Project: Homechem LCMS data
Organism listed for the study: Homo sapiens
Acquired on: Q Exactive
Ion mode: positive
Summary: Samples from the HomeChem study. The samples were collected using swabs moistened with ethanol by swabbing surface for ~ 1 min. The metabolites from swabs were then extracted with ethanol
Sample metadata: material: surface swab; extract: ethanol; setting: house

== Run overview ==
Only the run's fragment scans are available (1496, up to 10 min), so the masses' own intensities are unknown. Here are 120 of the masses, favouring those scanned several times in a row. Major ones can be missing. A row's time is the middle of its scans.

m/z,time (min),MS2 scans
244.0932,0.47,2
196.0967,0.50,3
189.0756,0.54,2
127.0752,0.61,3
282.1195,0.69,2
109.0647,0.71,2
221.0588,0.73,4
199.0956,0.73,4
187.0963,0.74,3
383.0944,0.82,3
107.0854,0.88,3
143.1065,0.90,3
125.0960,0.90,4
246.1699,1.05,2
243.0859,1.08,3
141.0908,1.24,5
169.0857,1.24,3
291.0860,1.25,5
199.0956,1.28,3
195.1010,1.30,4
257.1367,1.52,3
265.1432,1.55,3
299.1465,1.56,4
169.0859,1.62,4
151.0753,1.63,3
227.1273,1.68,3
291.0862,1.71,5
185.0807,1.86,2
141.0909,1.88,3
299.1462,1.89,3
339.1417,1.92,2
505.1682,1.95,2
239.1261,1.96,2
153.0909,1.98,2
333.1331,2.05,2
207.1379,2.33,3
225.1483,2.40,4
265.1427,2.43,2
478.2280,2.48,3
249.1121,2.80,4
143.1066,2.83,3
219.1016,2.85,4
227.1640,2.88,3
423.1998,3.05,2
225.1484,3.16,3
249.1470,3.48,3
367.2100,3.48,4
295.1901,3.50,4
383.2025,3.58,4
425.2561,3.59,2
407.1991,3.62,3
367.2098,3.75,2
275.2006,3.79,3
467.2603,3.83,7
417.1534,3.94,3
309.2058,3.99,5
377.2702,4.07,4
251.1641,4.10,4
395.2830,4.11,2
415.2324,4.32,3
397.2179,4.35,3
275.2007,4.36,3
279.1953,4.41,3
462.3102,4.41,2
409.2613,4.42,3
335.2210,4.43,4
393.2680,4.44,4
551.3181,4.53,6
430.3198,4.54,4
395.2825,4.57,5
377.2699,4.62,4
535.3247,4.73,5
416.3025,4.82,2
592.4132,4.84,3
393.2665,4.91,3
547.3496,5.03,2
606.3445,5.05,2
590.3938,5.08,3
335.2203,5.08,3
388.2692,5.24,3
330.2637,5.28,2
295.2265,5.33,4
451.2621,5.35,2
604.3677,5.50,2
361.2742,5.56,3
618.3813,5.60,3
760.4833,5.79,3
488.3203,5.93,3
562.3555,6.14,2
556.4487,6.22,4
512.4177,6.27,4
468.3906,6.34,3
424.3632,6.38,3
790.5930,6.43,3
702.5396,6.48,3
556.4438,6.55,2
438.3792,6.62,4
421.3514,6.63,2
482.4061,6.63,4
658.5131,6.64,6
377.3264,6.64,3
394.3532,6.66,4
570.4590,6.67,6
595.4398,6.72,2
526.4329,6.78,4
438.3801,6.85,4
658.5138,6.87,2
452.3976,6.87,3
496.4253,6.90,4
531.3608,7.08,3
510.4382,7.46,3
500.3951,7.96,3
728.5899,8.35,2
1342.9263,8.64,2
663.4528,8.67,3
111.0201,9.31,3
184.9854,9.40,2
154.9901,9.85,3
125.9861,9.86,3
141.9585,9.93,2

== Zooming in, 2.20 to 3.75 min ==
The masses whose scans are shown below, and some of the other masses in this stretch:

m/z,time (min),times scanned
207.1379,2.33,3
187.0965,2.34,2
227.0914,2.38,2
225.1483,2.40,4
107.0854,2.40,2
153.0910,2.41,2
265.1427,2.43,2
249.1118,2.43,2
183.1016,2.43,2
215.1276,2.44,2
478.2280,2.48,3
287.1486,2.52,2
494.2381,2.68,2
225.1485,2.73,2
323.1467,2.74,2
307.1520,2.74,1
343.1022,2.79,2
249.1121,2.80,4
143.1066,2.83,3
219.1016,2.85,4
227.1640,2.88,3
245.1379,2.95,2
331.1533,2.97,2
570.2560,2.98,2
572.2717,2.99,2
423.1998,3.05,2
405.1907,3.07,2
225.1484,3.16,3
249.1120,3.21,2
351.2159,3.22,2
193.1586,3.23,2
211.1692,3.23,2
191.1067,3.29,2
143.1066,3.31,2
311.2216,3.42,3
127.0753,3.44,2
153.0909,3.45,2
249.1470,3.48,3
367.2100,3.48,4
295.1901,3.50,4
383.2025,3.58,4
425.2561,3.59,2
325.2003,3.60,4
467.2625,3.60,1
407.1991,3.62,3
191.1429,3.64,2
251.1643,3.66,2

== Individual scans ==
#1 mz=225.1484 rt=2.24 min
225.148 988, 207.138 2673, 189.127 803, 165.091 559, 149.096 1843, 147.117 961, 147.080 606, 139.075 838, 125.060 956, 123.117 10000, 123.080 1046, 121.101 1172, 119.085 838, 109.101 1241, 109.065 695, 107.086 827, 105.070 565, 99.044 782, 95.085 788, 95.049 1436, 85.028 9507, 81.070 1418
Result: The ion is C13H21O3+. (p = 1.00).
Assigned peaks: 81.070 C6H9+; 85.028 C4H5O2+; 95.049 C6H7O+; 95.085 C7H11+; 99.044 C5H7O2+; 105.070 C8H9+; 107.086 C8H11+; 109.065 C7H9O+; 109.101 C8H13+; 119.085 C9H11+; 121.101 C9H13+; 123.080 C8H11O+; 123.117 C9H15+; 125.060 C7H9O2+; 139.075 C8H11O2+ (C5H10O lost); 147.080 C10H11O+; 147.117 C11H15+ (C2H6O3 lost); 149.096 C10H13O+ (C3H8O2 lost); 165.091 C10H13O2+ (C3H8O lost); 189.127 C13H17O+ (2 H2O lost); 207.138 C13H19O2+ (H2O lost); 225.148 C13H21O3+ (precursor)

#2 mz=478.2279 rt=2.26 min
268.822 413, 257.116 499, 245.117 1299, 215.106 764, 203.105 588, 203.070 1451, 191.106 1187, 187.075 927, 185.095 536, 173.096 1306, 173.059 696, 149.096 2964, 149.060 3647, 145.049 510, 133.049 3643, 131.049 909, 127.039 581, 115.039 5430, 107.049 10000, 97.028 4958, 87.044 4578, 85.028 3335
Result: [M+NH4]+ of C21H32O11; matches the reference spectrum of CC(CCc1ccc(O)cc1)OC1OC(COC2OCC(O)(CO)C2O)C(O)C(O)C1O. Isomers are not excluded.
Assigned peaks: 85.028 C4H5O2+; 87.044 C4H7O2+; 97.028 C5H5O2+; 107.049 C7H7O+; 115.039 C5H7O3+; 127.039 C6H7O3+; 131.049 C9H7O+; 133.049 C5H9O4+; 145.049 C6H9O4+; 149.060 C9H9O2+; 149.096 C10H13O+; 173.059 C11H9O2+; 173.096 C12H13O+; 185.095 C13H13O+; 187.075 C12H11O2+; 191.106 C12H15O2+; 203.070 C12H11O3+; 215.106 C14H15O2+; 245.117 C15H17O3+

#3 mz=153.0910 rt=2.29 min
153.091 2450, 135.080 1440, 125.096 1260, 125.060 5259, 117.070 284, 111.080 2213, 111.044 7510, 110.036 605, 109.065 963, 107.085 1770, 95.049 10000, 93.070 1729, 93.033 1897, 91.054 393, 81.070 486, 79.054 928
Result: The ion is C9H13O2+. (p = 1.00).
Assigned peaks: 79.054 C6H7+ (C3H6O2 lost); 81.070 C6H9+ (C3H4O2 lost); 93.033 C6H5O+ (C3H8O lost); 93.070 C7H9+ (C2H4O2 lost); 95.049 C6H7O+ (C3H6O lost); 107.085 C8H11+ (CH2O2 lost); 109.065 C7H9O+ (C2H4O lost); 111.044 C6H7O2+ (C3H6 lost); 111.080 C7H11O+ (C2H2O lost); 125.060 C7H9O2+ (C2H4 lost); 135.080 C9H11O+ (H2O lost); 153.091 C9H13O2+ (precursor)

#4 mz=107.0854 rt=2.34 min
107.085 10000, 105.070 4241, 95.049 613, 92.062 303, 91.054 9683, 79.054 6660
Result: The ion is C8H11+. (p = 1.00).
Assigned peaks: 79.054 C6H7+ (C2H4 lost); 91.054 C7H7+ (CH4 lost); 107.085 C8H11+ (precursor)

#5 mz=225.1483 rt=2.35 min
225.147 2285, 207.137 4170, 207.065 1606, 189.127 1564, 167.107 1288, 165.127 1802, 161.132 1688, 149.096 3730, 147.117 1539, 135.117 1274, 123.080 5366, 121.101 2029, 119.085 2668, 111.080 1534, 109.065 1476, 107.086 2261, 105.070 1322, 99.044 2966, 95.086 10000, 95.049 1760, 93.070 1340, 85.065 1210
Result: C13H21O3+; most likely C13H20O3 as [M+H]+. No structure assigned. (p = 0.86).
Assigned peaks: 85.065 C5H9O+; 93.070 C7H9+; 95.049 C6H7O+; 95.086 C7H11+; 99.044 C5H7O2+; 105.070 C8H9+; 107.086 C8H11+; 109.065 C7H9O+; 111.080 C7H11O+; 119.085 C9H11+; 121.101 C9H13+; 123.080 C8H11O+; 135.117 C10H15+ (C3H6O3 lost); 147.117 C11H15+ (C2H6O3 lost); 149.096 C10H13O+ (C3H8O2 lost); 161.132 C12H17+ (CH2O2 + H2O lost); 165.127 C11H17O+ (C2H4O2 lost); 167.107 C10H15O2+ (C3H6O lost); 189.127 C13H17O+ (2 H2O lost); 207.137 C13H19O2+ (H2O lost); 225.147 C13H21O3+ (precursor)

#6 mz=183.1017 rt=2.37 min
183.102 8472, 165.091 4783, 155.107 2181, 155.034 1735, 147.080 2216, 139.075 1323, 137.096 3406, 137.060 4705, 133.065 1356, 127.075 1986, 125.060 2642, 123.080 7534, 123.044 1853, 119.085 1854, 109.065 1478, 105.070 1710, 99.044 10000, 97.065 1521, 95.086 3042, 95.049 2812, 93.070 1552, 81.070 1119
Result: The ion is C10H15O3+. (p = 1.00).
Assigned peaks: 81.070 C6H9+; 93.070 C7H9+ (C3H6O3 lost); 95.049 C6H7O+ (C4H8O2 lost); 95.086 C7H11+ (C3H4O3 lost); 97.065 C6H9O+ (C4H6O2 lost); 99.044 C5H7O2+ (C5H8O lost); 105.070 C8H9+ (C2H6O3 lost); 109.065 C7H9O+ (C3H6O2 lost); 119.085 C9H11+ (CH2O2 + H2O lost); 123.044 C7H7O2+ (C3H8O lost); 123.080 C8H11O+ (C2H4O2 lost); 125.060 C7H9O2+ (C3H6O lost); 127.075 C7H11O2+ (C3H4O lost); 133.065 C9H9O+; 137.060 C8H9O2+ (C2H6O lost); 137.096 C9H13O+ (CH2O2 lost); 139.075 C8H11O2+ (C2H4O lost); 147.080 C10H11O+ (2 H2O lost); 155.107 C9H15O2+ (CO lost); 165.091 C10H13O2+ (H2O lost); 183.102 C10H15O3+ (precursor)

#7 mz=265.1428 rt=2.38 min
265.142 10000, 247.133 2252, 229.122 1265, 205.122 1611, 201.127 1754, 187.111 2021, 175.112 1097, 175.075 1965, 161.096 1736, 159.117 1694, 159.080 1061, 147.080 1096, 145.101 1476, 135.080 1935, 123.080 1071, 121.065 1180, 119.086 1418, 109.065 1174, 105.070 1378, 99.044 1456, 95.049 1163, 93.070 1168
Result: The ion is C15H21O4+. (p = 1.00).
Assigned peaks: 93.070 C7H9+; 95.049 C6H7O+; 99.044 C5H7O2+; 105.070 C8H9+; 109.065 C7H9O+; 119.086 C9H11+; 121.065 C8H9O+; 123.080 C8H11O+; 135.080 C9H11O+; 145.101 C11H13+; 147.080 C10H11O+; 159.080 C11H11O+; 159.117 C12H15+; 161.096 C11H13O+; 175.075 C11H11O2+ (C4H10O2 lost); 175.112 C12H15O+ (C3H6O3 lost); 187.111 C13H15O+ (C2H6O3 lost); 201.127 C14H17O+ (CH2O2 + H2O lost); 205.122 C13H17O2+ (C2H4O2 lost); 229.122 C15H17O2+ (2 H2O lost); 247.133 C15H19O3+ (H2O lost); 265.142 C15H21O4+ (precursor)

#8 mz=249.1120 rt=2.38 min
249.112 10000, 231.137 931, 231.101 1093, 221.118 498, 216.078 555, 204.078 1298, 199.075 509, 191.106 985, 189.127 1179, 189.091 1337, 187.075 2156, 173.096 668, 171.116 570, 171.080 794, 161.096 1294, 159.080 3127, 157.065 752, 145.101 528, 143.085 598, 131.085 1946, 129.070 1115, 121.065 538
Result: The ion is C14H17O4+. (p = 1.00).
Assigned peaks: 121.065 C8H9O+; 129.070 C10H9+; 131.085 C10H11+; 143.085 C11H11+; 145.101 C11H13+; 157.065 C11H9O+ (C3H8O3 lost); 159.080 C11H11O+ (C3H6O3 lost); 161.096 C11H13O+ (C3H4O3 lost); 171.080 C12H11O+ (C2H6O3 lost); 171.116 C13H15+ (CH2O4 lost); 173.096 C12H13O+ (C2H4O3 lost); 187.075 C12H11O2+ (C2H6O2 lost); 189.091 C12H13O2+ (C2H4O2 lost); 191.106 C12H15O2+ (C2H2O2 lost); 199.075 C13H11O2+; 204.078 C12H12O3+•; 216.078 C13H12O3+•; 221.118 C13H17O3+ (CO lost); 231.101 C14H15O3+ (H2O lost); 249.112 C14H17O4+ (precursor)

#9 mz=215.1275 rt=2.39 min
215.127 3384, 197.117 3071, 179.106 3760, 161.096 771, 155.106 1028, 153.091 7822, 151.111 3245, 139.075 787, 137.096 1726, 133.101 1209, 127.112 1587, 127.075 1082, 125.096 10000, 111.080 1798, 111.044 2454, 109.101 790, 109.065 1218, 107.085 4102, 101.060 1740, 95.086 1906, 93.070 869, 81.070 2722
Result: The ion is C11H19O4+. (p = 1.00).
Assigned peaks: 81.070 C6H9+; 93.070 C7H9+; 95.086 C7H11+; 101.060 C5H9O2+; 107.085 C8H11+; 109.065 C7H9O+; 109.101 C8H13+; 111.044 C6H7O2+; 111.080 C7H11O+; 127.075 C7H11O2+ (C4H8O2 lost); 127.112 C8H15O+ (C3H4O3 lost); 133.101 C10H13+; 137.096 C9H13O+ (C2H6O3 lost); 139.075 C8H11O2+ (C3H8O2 lost); 151.111 C10H15O+ (CH2O2 + H2O lost); 153.091 C9H13O2+ (C2H6O2 lost); 155.106 C9H15O2+ (C2H4O2 lost); 161.096 C11H13O+ (3 H2O lost); 179.106 C11H15O2+ (2 H2O lost); 197.117 C11H17O3+ (H2O lost); 215.127 C11H19O4+ (precursor)

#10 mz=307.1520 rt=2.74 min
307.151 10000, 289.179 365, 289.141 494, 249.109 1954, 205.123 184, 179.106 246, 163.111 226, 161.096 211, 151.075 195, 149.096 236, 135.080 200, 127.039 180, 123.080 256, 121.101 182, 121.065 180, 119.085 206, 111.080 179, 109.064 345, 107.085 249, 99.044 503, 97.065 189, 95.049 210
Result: C15H24NaO5+; most likely C15H24O5 as [M+Na]+. No structure assigned. (p = 0.94).
Assigned peaks: 95.049 C6H7O+; 97.065 C6H9O+; 99.044 C5H7O2+; 107.085 C8H11+; 109.064 C7H9O+; 111.080 C7H11O+; 119.085 C9H11+; 121.065 C8H9O+; 121.101 C9H13+; 123.080 C8H11O+; 127.039 C6H7O3+; 135.080 C9H11O+; 149.096 C10H13O+; 151.075 C9H11O2+; 161.096 C11H13O+; 163.111 C11H15O+; 179.106 C11H15O2+; 205.123 C13H17O2+; 249.109 C12H18NaO4+ (C3H6O lost); 289.141 C15H22NaO4+ (H2O lost); 307.151 C15H24NaO5+ (precursor)

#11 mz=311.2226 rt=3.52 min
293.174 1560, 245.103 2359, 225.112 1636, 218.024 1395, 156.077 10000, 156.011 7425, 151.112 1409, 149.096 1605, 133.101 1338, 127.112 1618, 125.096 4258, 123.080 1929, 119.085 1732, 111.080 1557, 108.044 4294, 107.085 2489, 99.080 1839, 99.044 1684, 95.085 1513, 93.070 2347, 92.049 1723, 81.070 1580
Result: Tentative composition C18H31O4+. A better scan would help confirm this. (p = 0.81).
Assigned peaks: 81.070 C6H9+; 93.070 C7H9+; 95.085 C7H11+; 99.044 C5H7O2+; 99.080 C6H11O+; 107.085 C8H11+; 111.080 C7H11O+; 119.085 C9H11+; 123.080 C8H11O+; 127.112 C8H15O+; 133.101 C10H13+; 149.096 C10H13O+; 151.112 C10H15O+; 225.112 C12H17O4+ (C6H14 lost)

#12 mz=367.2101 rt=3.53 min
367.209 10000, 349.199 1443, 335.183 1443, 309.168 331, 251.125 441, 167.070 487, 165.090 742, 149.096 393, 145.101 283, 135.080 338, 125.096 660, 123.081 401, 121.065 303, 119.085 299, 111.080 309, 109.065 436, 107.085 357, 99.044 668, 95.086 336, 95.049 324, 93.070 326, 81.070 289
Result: The ion is C20H31O6+. A better scan would help confirm this. (p = 0.91).
Assigned peaks: 81.070 C6H9+; 93.070 C7H9+; 95.049 C6H7O+; 95.086 C7H11+; 99.044 C5H7O2+; 107.085 C8H11+; 109.065 C7H9O+; 111.080 C7H11O+; 119.085 C9H11+; 121.065 C8H9O+; 123.081 C8H11O+; 135.080 C9H11O+; 145.101 C11H13+; 149.096 C10H13O+; 167.070 C9H11O3+; 367.209 C20H31O6+ (precursor)

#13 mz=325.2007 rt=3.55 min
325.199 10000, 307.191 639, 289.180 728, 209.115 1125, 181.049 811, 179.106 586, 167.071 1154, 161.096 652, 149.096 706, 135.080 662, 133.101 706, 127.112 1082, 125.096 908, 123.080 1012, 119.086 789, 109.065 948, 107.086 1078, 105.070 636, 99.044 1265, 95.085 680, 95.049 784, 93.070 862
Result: Losses from the precursor: H2O to 307.191, 2 H2O to 289.180. Low-mass fragments fit 167.071 C9H11O3+, 149.096 C10H13O+, 135.080 C9H11O+, 133.101 C10H13+, 127.112 C8H15O+, 123.080 C8H11O+, 119.086 C9H11+, 109.065 C7H9O+, 107.086 C8H11+, 105.070 C8H9+, 99.044 C5H7O2+, 95.085 C7H11+, 95.049 C6H7O+, 93.070 C7H9+.

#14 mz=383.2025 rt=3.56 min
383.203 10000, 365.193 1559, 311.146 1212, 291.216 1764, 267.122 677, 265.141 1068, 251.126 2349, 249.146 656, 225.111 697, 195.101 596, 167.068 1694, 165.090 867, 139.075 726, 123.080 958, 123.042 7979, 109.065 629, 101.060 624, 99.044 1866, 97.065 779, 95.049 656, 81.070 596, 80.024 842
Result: Tentative composition C18H32NaO7+. (p = 0.61).
Assigned peaks: 81.070 C6H9+; 95.049 C6H7O+; 97.065 C6H9O+; 99.044 C5H7O2+; 101.060 C5H9O2+; 109.065 C7H9O+; 123.042 C5H8NaO2+; 123.080 C8H11O+; 139.075 C8H11O2+; 165.090 C10H13O2+; 167.068 C7H12NaO3+; 195.101 C11H15O3+; 249.146 C13H22NaO3+; 251.126 C12H20NaO4+; 265.141 C13H22NaO4+; 291.216 C15H31O5+ (C3HNaO2 lost); 311.146 C14H24NaO6+ (C4H8O lost); 365.193 C18H30NaO6+ (H2O lost); 383.203 C18H32NaO7+ (precursor)

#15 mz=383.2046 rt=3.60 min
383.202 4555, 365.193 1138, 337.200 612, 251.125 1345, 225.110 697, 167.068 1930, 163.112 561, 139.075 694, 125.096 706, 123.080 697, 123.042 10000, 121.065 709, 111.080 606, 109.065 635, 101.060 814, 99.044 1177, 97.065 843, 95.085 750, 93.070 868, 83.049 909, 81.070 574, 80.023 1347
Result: C18H32NaO7+; most likely C18H32O7 as [M+Na]+. No structure assigned. This ion alone may not settle the call. (p = 0.70).
Assigned peaks: 81.070 C6H9+; 83.049 C5H7O+; 93.070 C7H9+; 95.085 C7H11+; 97.065 C6H9O+; 99.044 C5H7O2+; 101.060 C5H9O2+; 109.065 C7H9O+; 111.080 C7H11O+; 121.065 C8H9O+; 123.042 C5H8NaO2+; 123.080 C8H11O+; 139.075 C8H11O2+; 163.112 C11H15O+; 167.068 C7H12NaO3+; 225.110 C10H18NaO4+; 251.125 C12H20NaO4+; 337.200 C17H30NaO5+ (CH2O2 lost); 365.193 C18H30NaO6+ (H2O lost); 383.202 C18H32NaO7+ (precursor)

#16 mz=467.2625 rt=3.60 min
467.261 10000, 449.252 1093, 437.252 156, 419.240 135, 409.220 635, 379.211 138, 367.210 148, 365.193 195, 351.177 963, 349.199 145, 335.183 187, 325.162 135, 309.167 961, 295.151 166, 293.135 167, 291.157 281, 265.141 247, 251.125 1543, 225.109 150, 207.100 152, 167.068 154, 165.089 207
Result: C23H40NaO8+; most likely C23H40O8 as [M+Na]+. No structure assigned. A better scan would help confirm this. (p = 0.73).
Assigned peaks: 165.089 C8H14NaO2+; 167.068 C7H12NaO3+; 207.100 C10H16NaO3+; 225.109 C10H18NaO4+; 251.125 C12H20NaO4+; 265.141 C13H22NaO4+; 291.157 C15H24NaO4+; 293.135 C14H22NaO5+; 295.151 C14H24NaO5+; 309.167 C15H26NaO5+; 325.162 C15H26NaO6+; 335.183 C17H28NaO5+; 349.199 C18H30NaO5+; 351.177 C17H28NaO6+; 365.193 C18H30NaO6+; 367.210 C18H32NaO6+; 379.211 C21H31O6+; 409.220 C20H34NaO7+ (C3H6O lost); 419.240 C22H36NaO6+ (CH4O2 lost); 437.252 C22H38NaO7+ (CH2O lost); 449.252 C23H38NaO7+ (H2O lost); 467.261 C23H40NaO8+ (precursor)

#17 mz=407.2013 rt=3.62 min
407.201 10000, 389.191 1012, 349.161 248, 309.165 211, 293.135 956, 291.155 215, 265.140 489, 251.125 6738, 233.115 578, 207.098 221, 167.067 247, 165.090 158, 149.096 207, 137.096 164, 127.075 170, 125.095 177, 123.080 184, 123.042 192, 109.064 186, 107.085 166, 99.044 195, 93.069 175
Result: Losses from the precursor: H2O to 389.191.

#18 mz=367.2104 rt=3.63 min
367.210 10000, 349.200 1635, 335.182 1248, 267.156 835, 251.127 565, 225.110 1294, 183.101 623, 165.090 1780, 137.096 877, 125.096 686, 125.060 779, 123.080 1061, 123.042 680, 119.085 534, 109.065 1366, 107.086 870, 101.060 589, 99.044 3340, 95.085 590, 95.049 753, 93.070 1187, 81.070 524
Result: C20H31O6+; most likely C20H30O6 as [M+H]+. No structure assigned. A better scan would help confirm this. (p = 0.77).
Assigned peaks: 81.070 C6H9+; 93.070 C7H9+; 95.049 C6H7O+; 95.085 C7H11+; 99.044 C5H7O2+; 101.060 C5H9O2+; 107.086 C8H11+; 109.065 C7H9O+; 119.085 C9H11+; 123.080 C8H11O+; 125.060 C7H9O2+; 137.096 C9H13O+; 165.090 C10H13O2+; 183.101 C10H15O3+; 349.200 C20H29O5+ (H2O lost); 367.210 C20H31O6+ (precursor)

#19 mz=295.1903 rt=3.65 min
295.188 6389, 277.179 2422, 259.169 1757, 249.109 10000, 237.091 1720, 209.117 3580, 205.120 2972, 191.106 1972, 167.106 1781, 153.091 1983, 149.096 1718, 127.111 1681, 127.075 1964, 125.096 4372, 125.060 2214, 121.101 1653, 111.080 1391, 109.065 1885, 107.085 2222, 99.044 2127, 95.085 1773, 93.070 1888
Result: The ion is C17H27O4+. (p = 0.98).
Assigned peaks: 93.070 C7H9+; 95.085 C7H11+; 99.044 C5H7O2+; 107.085 C8H11+; 109.065 C7H9O+; 111.080 C7H11O+; 121.101 C9H13+; 125.060 C7H9O2+; 127.075 C7H11O2+; 127.111 C8H15O+; 149.096 C10H13O+; 153.091 C9H13O2+; 167.106 C10H15O2+; 191.106 C12H15O2+; 209.117 C12H17O3+ (C5H10O lost); 259.169 C17H23O2+ (2 H2O lost); 277.179 C17H25O3+ (H2O lost); 295.188 C17H27O4+ (precursor)

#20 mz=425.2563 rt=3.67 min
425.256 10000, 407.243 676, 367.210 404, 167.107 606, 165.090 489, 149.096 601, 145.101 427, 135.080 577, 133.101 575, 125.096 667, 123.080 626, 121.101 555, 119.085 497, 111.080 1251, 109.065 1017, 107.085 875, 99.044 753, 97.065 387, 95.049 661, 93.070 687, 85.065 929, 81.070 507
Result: Formula candidates: C20H41O7S+ 0.83; C22H38N2O4P+ 0.13. Top candidate: [M+H]+ of C20H40O7S. If C20H41O7S+: fragments: 167.107 C10H15O2+, 165.090 C10H13O2+, 149.096 C10H13O+, 145.101 C11H13+, 135.080 C9H11O+, 133.101 C10H13+, 123.080 C8H11O+, 121.101 C9H13+, 119.085 C9H11+, 111.080 C7H11O+, 109.065 C7H9O+, 107.085 C8H11+, 99.044 C5H7O2+, 97.065 C6H9O+, 95.049 C6H7O+, 93.070 C7H9+, 85.065 C5H9O+, 81.070 C6H9+.

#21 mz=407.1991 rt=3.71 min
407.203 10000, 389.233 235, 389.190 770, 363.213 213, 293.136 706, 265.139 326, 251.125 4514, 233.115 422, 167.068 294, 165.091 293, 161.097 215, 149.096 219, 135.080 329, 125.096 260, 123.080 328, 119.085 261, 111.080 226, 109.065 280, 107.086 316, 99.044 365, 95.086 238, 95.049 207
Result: Low-mass fragments fit 135.080 C9H11O+, 123.080 C8H11O+, 119.085 C9H11+, 109.065 C7H9O+, 107.086 C8H11+, 99.044 C5H7O2+, 95.086 C7H11+.

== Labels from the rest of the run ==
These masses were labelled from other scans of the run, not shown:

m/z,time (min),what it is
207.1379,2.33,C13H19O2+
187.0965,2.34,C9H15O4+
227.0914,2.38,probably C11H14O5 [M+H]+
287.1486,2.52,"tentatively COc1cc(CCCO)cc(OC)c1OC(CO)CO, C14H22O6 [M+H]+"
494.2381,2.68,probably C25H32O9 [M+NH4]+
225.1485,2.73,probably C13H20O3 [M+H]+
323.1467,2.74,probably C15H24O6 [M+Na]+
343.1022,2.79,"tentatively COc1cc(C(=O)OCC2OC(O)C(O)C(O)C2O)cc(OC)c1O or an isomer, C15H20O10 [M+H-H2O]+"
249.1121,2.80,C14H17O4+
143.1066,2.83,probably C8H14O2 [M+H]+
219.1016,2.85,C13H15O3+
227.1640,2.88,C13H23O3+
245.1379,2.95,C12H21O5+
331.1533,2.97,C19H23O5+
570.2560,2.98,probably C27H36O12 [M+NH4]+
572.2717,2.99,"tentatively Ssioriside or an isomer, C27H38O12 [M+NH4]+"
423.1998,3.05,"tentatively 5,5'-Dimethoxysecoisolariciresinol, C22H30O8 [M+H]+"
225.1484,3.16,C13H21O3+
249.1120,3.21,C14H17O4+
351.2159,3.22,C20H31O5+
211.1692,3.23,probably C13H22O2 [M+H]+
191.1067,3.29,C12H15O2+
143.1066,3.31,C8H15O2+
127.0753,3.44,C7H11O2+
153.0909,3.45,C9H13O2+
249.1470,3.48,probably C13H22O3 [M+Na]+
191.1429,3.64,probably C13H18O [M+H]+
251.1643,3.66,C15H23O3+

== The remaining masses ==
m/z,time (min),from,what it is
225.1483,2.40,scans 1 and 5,probably C13H20O3 [M+H]+
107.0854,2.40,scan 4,C8H11+
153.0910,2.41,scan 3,C9H13O2+
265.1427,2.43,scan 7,C15H21O4+
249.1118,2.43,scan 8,C14H17O4+
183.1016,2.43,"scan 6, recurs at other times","C10H15O3+ (perhaps background, or a peak's tail)"
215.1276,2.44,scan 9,C11H19O4+
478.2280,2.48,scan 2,"putatively CC(CCc1ccc(O)cc1)OC1OC(COC2OCC(O)(CO)C2O)C(O)C(O)C1O or an isomer, C21H32O11 [M+NH4]+"
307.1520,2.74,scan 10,probably C15H24O5 [M+Na]+
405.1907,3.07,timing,"probably [M+H-H2O]+ of the molecule that gives 423.1998 (tentatively 5,5'-Dimethoxysecoisolariciresinol)"
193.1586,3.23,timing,probably [M+H-H2O]+ of the molecule that gives 211.1692 (C13H22O2)
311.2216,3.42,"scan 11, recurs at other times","tentatively C18H31O4+ (perhaps background, or a peak's tail)"
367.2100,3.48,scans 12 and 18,probably C20H30O6 [M+H]+
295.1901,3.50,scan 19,C17H27O4+
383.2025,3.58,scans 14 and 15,probably C18H32O7 [M+Na]+
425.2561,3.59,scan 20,unknown
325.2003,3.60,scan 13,unknown
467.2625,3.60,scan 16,probably C23H40O8 [M+Na]+
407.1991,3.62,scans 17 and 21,unknown

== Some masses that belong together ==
- At 3.05 min, 2 masses probably come from one molecule, tentatively 5,5'-Dimethoxysecoisolariciresinol (C22H30O8): 423.1998 [M+H]+ and 405.1907 [M+H-H2O]+.
- At 3.23 min, 2 masses probably come from one molecule, C13H22O2: 211.1692 [M+H]+ and 193.1586 [M+H-H2O]+.